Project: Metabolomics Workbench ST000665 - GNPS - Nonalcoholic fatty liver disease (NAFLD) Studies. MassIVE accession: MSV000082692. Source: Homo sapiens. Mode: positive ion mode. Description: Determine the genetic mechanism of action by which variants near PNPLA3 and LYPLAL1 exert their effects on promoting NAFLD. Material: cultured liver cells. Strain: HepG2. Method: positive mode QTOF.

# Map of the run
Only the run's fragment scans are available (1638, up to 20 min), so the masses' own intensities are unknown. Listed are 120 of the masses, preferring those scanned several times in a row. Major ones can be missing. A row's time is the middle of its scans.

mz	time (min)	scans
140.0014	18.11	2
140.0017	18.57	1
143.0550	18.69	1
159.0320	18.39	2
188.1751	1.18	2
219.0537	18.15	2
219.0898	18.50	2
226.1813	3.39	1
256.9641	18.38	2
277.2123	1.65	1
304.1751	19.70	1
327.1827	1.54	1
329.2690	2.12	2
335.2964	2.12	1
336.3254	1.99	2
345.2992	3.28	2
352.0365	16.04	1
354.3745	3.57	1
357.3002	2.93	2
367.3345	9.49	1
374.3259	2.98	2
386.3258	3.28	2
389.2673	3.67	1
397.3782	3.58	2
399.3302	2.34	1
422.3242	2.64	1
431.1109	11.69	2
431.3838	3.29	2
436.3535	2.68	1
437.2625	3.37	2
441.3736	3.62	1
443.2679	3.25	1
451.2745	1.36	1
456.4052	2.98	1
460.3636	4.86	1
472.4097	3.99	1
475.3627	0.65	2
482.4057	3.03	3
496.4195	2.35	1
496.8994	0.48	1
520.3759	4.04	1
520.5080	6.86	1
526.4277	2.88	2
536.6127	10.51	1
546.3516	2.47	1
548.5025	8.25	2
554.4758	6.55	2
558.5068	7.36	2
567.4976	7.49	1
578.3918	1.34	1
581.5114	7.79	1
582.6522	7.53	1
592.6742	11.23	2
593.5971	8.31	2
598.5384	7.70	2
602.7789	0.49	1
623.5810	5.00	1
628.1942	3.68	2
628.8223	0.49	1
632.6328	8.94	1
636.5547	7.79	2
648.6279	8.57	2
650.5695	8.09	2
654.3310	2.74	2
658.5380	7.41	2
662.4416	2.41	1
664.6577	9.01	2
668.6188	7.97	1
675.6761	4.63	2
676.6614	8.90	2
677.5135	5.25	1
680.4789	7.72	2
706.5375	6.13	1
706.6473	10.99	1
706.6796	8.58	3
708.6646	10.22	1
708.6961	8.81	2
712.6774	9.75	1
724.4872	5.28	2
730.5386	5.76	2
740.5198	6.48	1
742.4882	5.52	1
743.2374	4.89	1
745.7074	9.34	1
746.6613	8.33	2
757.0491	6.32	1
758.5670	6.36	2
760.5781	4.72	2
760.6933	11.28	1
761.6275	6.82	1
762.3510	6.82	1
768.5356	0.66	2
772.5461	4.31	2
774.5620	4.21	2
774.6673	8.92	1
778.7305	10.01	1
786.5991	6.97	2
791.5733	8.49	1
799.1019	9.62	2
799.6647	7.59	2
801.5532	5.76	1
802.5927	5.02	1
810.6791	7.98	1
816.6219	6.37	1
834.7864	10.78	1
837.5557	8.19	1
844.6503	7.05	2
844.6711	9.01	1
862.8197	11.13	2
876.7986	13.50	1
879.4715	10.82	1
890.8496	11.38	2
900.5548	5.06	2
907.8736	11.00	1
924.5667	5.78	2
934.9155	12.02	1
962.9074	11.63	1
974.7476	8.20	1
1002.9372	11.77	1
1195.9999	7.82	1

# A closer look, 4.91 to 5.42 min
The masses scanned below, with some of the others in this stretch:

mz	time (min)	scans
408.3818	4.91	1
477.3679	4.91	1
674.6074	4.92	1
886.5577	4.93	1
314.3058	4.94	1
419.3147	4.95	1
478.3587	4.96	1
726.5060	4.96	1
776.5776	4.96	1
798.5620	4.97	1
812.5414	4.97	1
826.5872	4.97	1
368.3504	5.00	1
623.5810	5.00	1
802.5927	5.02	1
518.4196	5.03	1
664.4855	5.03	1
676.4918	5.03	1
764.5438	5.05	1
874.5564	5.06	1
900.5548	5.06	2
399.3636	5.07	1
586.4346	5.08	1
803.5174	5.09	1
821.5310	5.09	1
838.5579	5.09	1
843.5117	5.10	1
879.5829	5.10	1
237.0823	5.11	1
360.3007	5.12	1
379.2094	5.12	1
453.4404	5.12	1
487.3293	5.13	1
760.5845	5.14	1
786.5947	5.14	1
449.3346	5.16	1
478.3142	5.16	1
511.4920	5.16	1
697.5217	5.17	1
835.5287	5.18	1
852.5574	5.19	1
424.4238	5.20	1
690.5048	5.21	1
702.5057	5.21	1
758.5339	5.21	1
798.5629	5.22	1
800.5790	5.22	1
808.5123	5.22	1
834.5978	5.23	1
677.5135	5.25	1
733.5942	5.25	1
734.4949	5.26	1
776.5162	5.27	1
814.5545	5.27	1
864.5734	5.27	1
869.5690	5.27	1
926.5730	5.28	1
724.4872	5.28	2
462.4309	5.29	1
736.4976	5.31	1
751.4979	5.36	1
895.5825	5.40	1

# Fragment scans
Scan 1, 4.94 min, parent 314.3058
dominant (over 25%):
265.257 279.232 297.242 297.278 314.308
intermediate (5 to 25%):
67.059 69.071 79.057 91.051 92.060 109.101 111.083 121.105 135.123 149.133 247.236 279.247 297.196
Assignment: Composition C19H40NO2+; not identified further. A better scan would help confirm this.

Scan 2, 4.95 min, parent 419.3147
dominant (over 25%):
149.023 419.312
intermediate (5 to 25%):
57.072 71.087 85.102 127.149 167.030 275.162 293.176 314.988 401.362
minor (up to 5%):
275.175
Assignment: Ranked ion formulas (unconfirmed): C26H43O4+ 0.51. If right, neutral C26H42O4, [M+H]+. If C26H43O4+: assigned product ions: 293.176 C17H25O4+, 149.023 C8H5O3+, 127.149 C9H19+, 85.102 C6H13+. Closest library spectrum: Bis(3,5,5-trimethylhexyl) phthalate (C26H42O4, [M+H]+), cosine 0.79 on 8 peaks; too weak to name it.

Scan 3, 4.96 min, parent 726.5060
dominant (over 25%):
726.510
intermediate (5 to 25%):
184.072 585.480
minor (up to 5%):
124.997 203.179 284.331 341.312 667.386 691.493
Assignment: Composition C40H73NO8P+; not identified further. (p = 0.90). Likely class: Glycerophospholipids.
Peaks: 184.072 = C5H15NO4P+ | 203.179 = C15H23+ | 284.331 = C19H42N+ | 691.493 = C40H70NO6P+• | 726.510 = precursor

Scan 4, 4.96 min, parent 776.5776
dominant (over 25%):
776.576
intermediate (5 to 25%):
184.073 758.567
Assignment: A weak lead: PC O-34:2;O2, C42H82NO9P, [M+H]+. (p = 0.53).
Peaks: 184.073 = C5H15NO4P+ | 758.567 = C42H81NO8P+ (loss of H2O) | 776.576 = precursor

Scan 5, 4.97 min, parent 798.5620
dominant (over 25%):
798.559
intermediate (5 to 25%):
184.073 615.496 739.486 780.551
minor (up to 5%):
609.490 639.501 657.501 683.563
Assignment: Elutes with scan 4, and together they fit one molecule, C42H82NO9P, as [M+H]+ there and [M+Na]+ here. That would make the ion C42H82NNaO9P+.
Peaks: 739.486 = C39H73NaO9P+ (loss of C3H9N) | 780.551 = C42H80NNaO8P+ (loss of H2O) | 798.559 = precursor

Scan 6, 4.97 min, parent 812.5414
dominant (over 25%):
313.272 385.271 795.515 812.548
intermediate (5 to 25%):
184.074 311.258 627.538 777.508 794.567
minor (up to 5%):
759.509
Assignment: Composition C44H79NO10P+; not identified further. (p = 0.99). Likely class: Glycerophospholipids.
Peaks: 184.074 = C5H15NO4P+ | 311.258 = C19H35O3+ | 313.272 = C19H37O3+ | 385.271 = C18H42O6P+ | 627.538 = C41H71O4+ | 777.508 = C44H74O9P+ (loss of H2O + NH3) | 795.515 = C44H76O10P+ (loss of NH3) | 812.548 = precursor

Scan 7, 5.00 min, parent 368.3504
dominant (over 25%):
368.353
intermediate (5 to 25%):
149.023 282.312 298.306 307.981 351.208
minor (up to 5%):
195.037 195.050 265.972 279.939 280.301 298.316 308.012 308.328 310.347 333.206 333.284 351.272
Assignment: Ion formula probably C23H46NO2+.

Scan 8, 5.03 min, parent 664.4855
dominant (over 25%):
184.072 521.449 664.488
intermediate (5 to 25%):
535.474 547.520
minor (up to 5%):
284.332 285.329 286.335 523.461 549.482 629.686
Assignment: Probably PC 27:0, C35H70NO8P, as [M+H]+. (p = 0.73).
Peaks: 284.332 = C19H42N+ | 535.474 = C34H63O4+ | 664.488 = precursor

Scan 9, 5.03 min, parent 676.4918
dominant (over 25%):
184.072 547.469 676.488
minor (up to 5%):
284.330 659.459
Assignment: [M+H]+ of PC 28:1, C36H70NO8P (rule-based lipid annotation).
Peaks: 184.072 = C5H15NO4P+ | 284.330 = C19H42N+ | 547.469 = C35H63O4+ | 676.488 = precursor

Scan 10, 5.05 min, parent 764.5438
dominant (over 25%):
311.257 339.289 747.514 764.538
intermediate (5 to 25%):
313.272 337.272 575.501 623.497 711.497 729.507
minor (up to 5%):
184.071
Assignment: Ion formula probably C40H79NO10P+.
Peaks: 311.257 = C19H35O3+ | 313.272 = C19H37O3+ | 337.272 = C21H37O3+ | 339.289 = C21H39O3+ | 575.501 = C37H67O4+ | 711.497 = C40H72O8P+ (loss of 2 H2O + NH3) | 729.507 = C40H74O9P+ (loss of H2O + NH3) | 747.514 = C40H76O10P+ (loss of NH3) | 764.538 = precursor

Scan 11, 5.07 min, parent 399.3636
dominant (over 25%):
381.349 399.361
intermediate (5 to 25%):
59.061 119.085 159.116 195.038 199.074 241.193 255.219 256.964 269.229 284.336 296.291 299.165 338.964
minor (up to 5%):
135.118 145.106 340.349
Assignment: Composition C28H47O+; not identified further. A better scan would help confirm this.

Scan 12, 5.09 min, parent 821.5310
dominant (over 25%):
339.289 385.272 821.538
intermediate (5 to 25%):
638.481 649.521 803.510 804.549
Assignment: Ion formula probably C46H78O10P+.
Peaks: 339.289 = C21H39O3+ | 821.538 = precursor

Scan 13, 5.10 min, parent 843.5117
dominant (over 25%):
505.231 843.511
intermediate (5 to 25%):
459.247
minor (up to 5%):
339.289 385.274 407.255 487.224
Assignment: C46H77NaO10P+; most likely C46H77O10P as [M+Na]+. No structure assigned. (p = 0.98).
Peaks: 505.231 = C25H39NaO7P+ | 843.511 = precursor

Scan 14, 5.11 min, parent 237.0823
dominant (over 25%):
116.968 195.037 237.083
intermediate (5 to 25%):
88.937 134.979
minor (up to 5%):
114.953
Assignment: Reads as inorganic or metal-containing ion. (p = 0.93)

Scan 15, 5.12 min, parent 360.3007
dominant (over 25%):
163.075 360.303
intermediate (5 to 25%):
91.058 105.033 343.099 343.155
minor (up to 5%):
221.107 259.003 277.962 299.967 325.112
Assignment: Ranked ion formulas (unconfirmed): C22H38N3O+ 0.14.

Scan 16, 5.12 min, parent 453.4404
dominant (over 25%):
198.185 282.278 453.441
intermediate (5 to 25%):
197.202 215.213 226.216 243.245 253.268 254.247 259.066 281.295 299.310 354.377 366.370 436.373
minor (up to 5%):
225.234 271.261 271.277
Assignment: C28H57N2O2+; most likely C28H56N2O2 as [M+H]+. No structure assigned. (p = 0.95).
Possible structures for C28H56N2O2 [M+H]+ (probability): CCCCCCCCCCCCCC(=O)NCCNC(=O)CCCCCCCCCCC (in silico) 18% | N-[4-(dodecanoylamino)butyl]dodecanamide, CCCCCCCCCCCC(=O)NCCCCNC(=O)CCCCCCCCCCC 3% | other 79%
Peaks: 197.202 = C12H25N2+ | 198.185 = C12H24NO+ | 215.213 = C12H27N2O+ | 225.234 = C14H29N2+ | 226.216 = C14H28NO+ | 243.245 = C14H31N2O+ | 254.247 = C16H32NO+ | 281.295 = C18H37N2+ | 282.278 = C18H36NO+ | 453.441 = precursor

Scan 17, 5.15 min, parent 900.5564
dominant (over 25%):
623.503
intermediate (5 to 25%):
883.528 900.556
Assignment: C47H83NO13P+; most likely C47H79O13P as [M+NH4]+. No structure assigned. (p = 0.90). Likely class: Glycerophospholipids.
Peaks: 883.528 = C47H80O13P+ (loss of NH3) | 900.556 = precursor

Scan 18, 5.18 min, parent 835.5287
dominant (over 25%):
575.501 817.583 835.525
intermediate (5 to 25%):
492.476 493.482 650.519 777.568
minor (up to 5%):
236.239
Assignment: C43H80O13P+; most likely C43H79O13P as [M+H]+. No structure assigned. (p = 0.76). Likely class: Glycerophospholipids.
Peaks: 575.501 = C37H67O4+ | 835.525 = precursor

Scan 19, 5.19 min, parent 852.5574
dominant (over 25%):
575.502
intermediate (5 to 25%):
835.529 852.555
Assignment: Comes out with scan 18, and together they fit one molecule, C43H79O13P, as [M+H]+ there and [M+NH4]+ here. So this ion is probably C43H83NO13P+.
Peaks: 575.502 = C37H67O4+ | 835.529 = C43H80O13P+ (loss of NH3) | 852.555 = precursor

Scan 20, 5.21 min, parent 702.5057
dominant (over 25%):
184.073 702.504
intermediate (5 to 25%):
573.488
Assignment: Fragments are those of a phosphatidylcholine. Mass fits PC 30:2, C38H72NO8P, as [M+H]+.
Peaks: 184.073 = C5H15NO4P+ | 573.488 = C37H65O4+ | 702.504 = precursor

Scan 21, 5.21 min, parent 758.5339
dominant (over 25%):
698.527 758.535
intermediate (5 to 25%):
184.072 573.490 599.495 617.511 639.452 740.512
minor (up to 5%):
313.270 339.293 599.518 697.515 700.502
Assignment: Ion formula probably C41H77NO9P+. (p = 0.75).
Peaks: 573.490 = C37H65O4+ | 599.518 = C36H72O4P+ | 617.511 = C39H69O5+ | 697.515 = C40H74O7P+ (loss of CH3NO2) | 698.527 = C40H75O7P+• | 758.535 = precursor

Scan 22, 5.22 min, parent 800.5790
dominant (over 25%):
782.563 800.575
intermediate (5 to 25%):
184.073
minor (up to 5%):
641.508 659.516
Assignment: Ion formula probably C44H83NO9P+.

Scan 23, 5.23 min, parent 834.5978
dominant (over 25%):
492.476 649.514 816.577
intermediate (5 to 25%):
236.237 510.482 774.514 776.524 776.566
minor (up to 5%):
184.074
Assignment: C44H84NO13+; most likely C44H83NO13 as [M+H]+. No structure assigned. (p = 0.99).
Peaks: 236.237 = C16H30N+ | 492.476 = C32H62NO2+ | 774.514 = C41H74O13+•

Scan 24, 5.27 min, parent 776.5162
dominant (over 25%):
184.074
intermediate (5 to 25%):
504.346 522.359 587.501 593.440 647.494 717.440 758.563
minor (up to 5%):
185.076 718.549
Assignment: PC 36:7, C44H74NO8P, [M+H]+; phosphatidylcholine by its class-specific fragments.
Peaks: 184.074 = C5H15NO4P+ | 504.346 = C26H51NO6P+ | 587.501 = C38H67O4+

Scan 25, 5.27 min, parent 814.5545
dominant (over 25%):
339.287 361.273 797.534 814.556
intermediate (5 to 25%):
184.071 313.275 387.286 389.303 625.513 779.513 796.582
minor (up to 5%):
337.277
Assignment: Composition C44H81NO10P+; not identified further. (p = 0.99).
Peaks: 313.275 = C19H37O3+ | 361.273 = C23H37O3+ | 389.303 = C25H41O3+ | 797.534 = C44H78O10P+ (loss of NH3) | 814.556 = precursor

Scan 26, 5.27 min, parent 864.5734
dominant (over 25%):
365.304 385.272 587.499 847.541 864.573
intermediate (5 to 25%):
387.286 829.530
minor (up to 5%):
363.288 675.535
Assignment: Ion formula probably C48H83NO10P+.
Peaks: 363.288 = C23H39O3+ | 365.304 = C23H41O3+ | 864.573 = precursor

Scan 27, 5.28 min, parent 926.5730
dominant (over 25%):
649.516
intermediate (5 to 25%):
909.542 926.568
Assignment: C49H85NO13P+; most likely C49H81O13P as [M+NH4]+. No structure assigned. (p = 1.00) Likely class: Glycerophospholipids.

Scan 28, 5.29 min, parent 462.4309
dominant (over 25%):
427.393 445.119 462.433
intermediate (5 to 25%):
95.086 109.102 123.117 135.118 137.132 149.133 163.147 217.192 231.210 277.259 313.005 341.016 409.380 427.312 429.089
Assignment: Ion formula probably C30H56NO2+.

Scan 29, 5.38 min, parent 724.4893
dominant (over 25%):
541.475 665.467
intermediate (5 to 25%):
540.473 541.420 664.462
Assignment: Appears at about the same time as scan 20, and the two masses fit one molecule, C38H72NO8P, as [M+H]+ there and [M+Na]+ here. So this ion is probably C38H72NNaO8P+.

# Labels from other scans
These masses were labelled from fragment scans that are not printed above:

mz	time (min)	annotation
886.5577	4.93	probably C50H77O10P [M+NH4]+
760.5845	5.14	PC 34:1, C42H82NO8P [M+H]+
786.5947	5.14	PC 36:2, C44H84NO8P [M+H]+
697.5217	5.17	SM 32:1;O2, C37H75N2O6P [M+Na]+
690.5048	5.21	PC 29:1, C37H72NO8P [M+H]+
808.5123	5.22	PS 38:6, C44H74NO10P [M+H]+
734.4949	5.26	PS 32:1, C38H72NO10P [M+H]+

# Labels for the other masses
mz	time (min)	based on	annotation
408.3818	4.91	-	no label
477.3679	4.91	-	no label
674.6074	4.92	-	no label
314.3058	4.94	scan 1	probably C19H40NO2+
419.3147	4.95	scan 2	no label
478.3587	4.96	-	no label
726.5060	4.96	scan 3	C40H73NO8P+
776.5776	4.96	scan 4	tentatively PC O-34:2;O2, C42H82NO9P [M+H]+
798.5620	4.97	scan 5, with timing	probably [M+Na]+ of the molecule that gives 776.5776 (tentatively PC O-34:2;O2)
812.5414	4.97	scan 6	C44H79NO10P+
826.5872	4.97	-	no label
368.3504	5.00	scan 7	tentatively C23H46NO2+
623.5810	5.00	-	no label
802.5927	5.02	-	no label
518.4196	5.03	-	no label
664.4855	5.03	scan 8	likely PC 27:0, C35H70NO8P [M+H]+
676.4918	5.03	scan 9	PC 28:1, C36H70NO8P [M+H]+
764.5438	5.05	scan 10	tentatively C40H79NO10P+
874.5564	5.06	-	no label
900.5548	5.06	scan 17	probably C47H79O13P [M+NH4]+
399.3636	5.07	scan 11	probably C28H47O+
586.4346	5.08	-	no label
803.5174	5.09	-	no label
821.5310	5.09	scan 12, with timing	probably [M+H]+ of the molecule that gives 843.5117 (C46H77O10P)
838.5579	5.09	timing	probably [M+NH4]+ of the molecule that gives 843.5117 (C46H77O10P)
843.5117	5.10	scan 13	probably C46H77O10P [M+Na]+
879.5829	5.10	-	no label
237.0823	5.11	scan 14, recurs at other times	probably an inorganic or metal-containing ion (perhaps background, or a peak's tail)
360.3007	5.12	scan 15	no label
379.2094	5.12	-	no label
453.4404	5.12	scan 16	probably C28H56N2O2 [M+H]+
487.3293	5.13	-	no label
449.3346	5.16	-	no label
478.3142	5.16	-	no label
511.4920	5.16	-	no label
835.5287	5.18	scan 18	probably C43H79O13P [M+H]+
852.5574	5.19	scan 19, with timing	probably [M+NH4]+ of the molecule that gives 835.5287 (C43H79O13P)
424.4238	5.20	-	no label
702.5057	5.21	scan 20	PC 30:2, C38H72NO8P [M+H]+
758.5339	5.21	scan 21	tentatively C41H77NO9P+
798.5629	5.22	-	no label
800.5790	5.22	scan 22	tentatively C44H83NO9P+
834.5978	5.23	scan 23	probably C44H83NO13 [M+H]+
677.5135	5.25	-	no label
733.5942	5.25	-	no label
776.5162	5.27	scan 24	PC 36:7, C44H74NO8P [M+H]+
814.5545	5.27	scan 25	C44H81NO10P+
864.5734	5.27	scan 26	tentatively C48H83NO10P+
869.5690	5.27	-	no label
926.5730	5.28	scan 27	probably C49H81O13P [M+NH4]+
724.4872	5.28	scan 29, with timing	probably [M+Na]+ of the molecule that gives 702.5057 (PC 30:2)
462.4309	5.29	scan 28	tentatively C30H56NO2+
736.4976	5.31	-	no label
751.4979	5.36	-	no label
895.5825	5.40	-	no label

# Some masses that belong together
- At 4.96 min, 2 masses probably come from one molecule, tentatively PC O-34:2;O2 (C42H82NO9P): 776.5776 [M+H]+ and 798.5620 [M+Na]+.
- At 5.10 min, 3 masses probably come from one molecule, C46H77O10P: 843.5117 [M+Na]+, 821.5310 [M+H]+ and 838.5579 [M+NH4]+.
- At 5.18 min, 2 masses probably come from one molecule, C43H79O13P: 835.5287 [M+H]+ and 852.5574 [M+NH4]+.
- At 5.21 min, 2 masses probably come from one molecule, PC 30:2 (C38H72NO8P): 702.5057 [M+H]+ and 724.4872 [M+Na]+.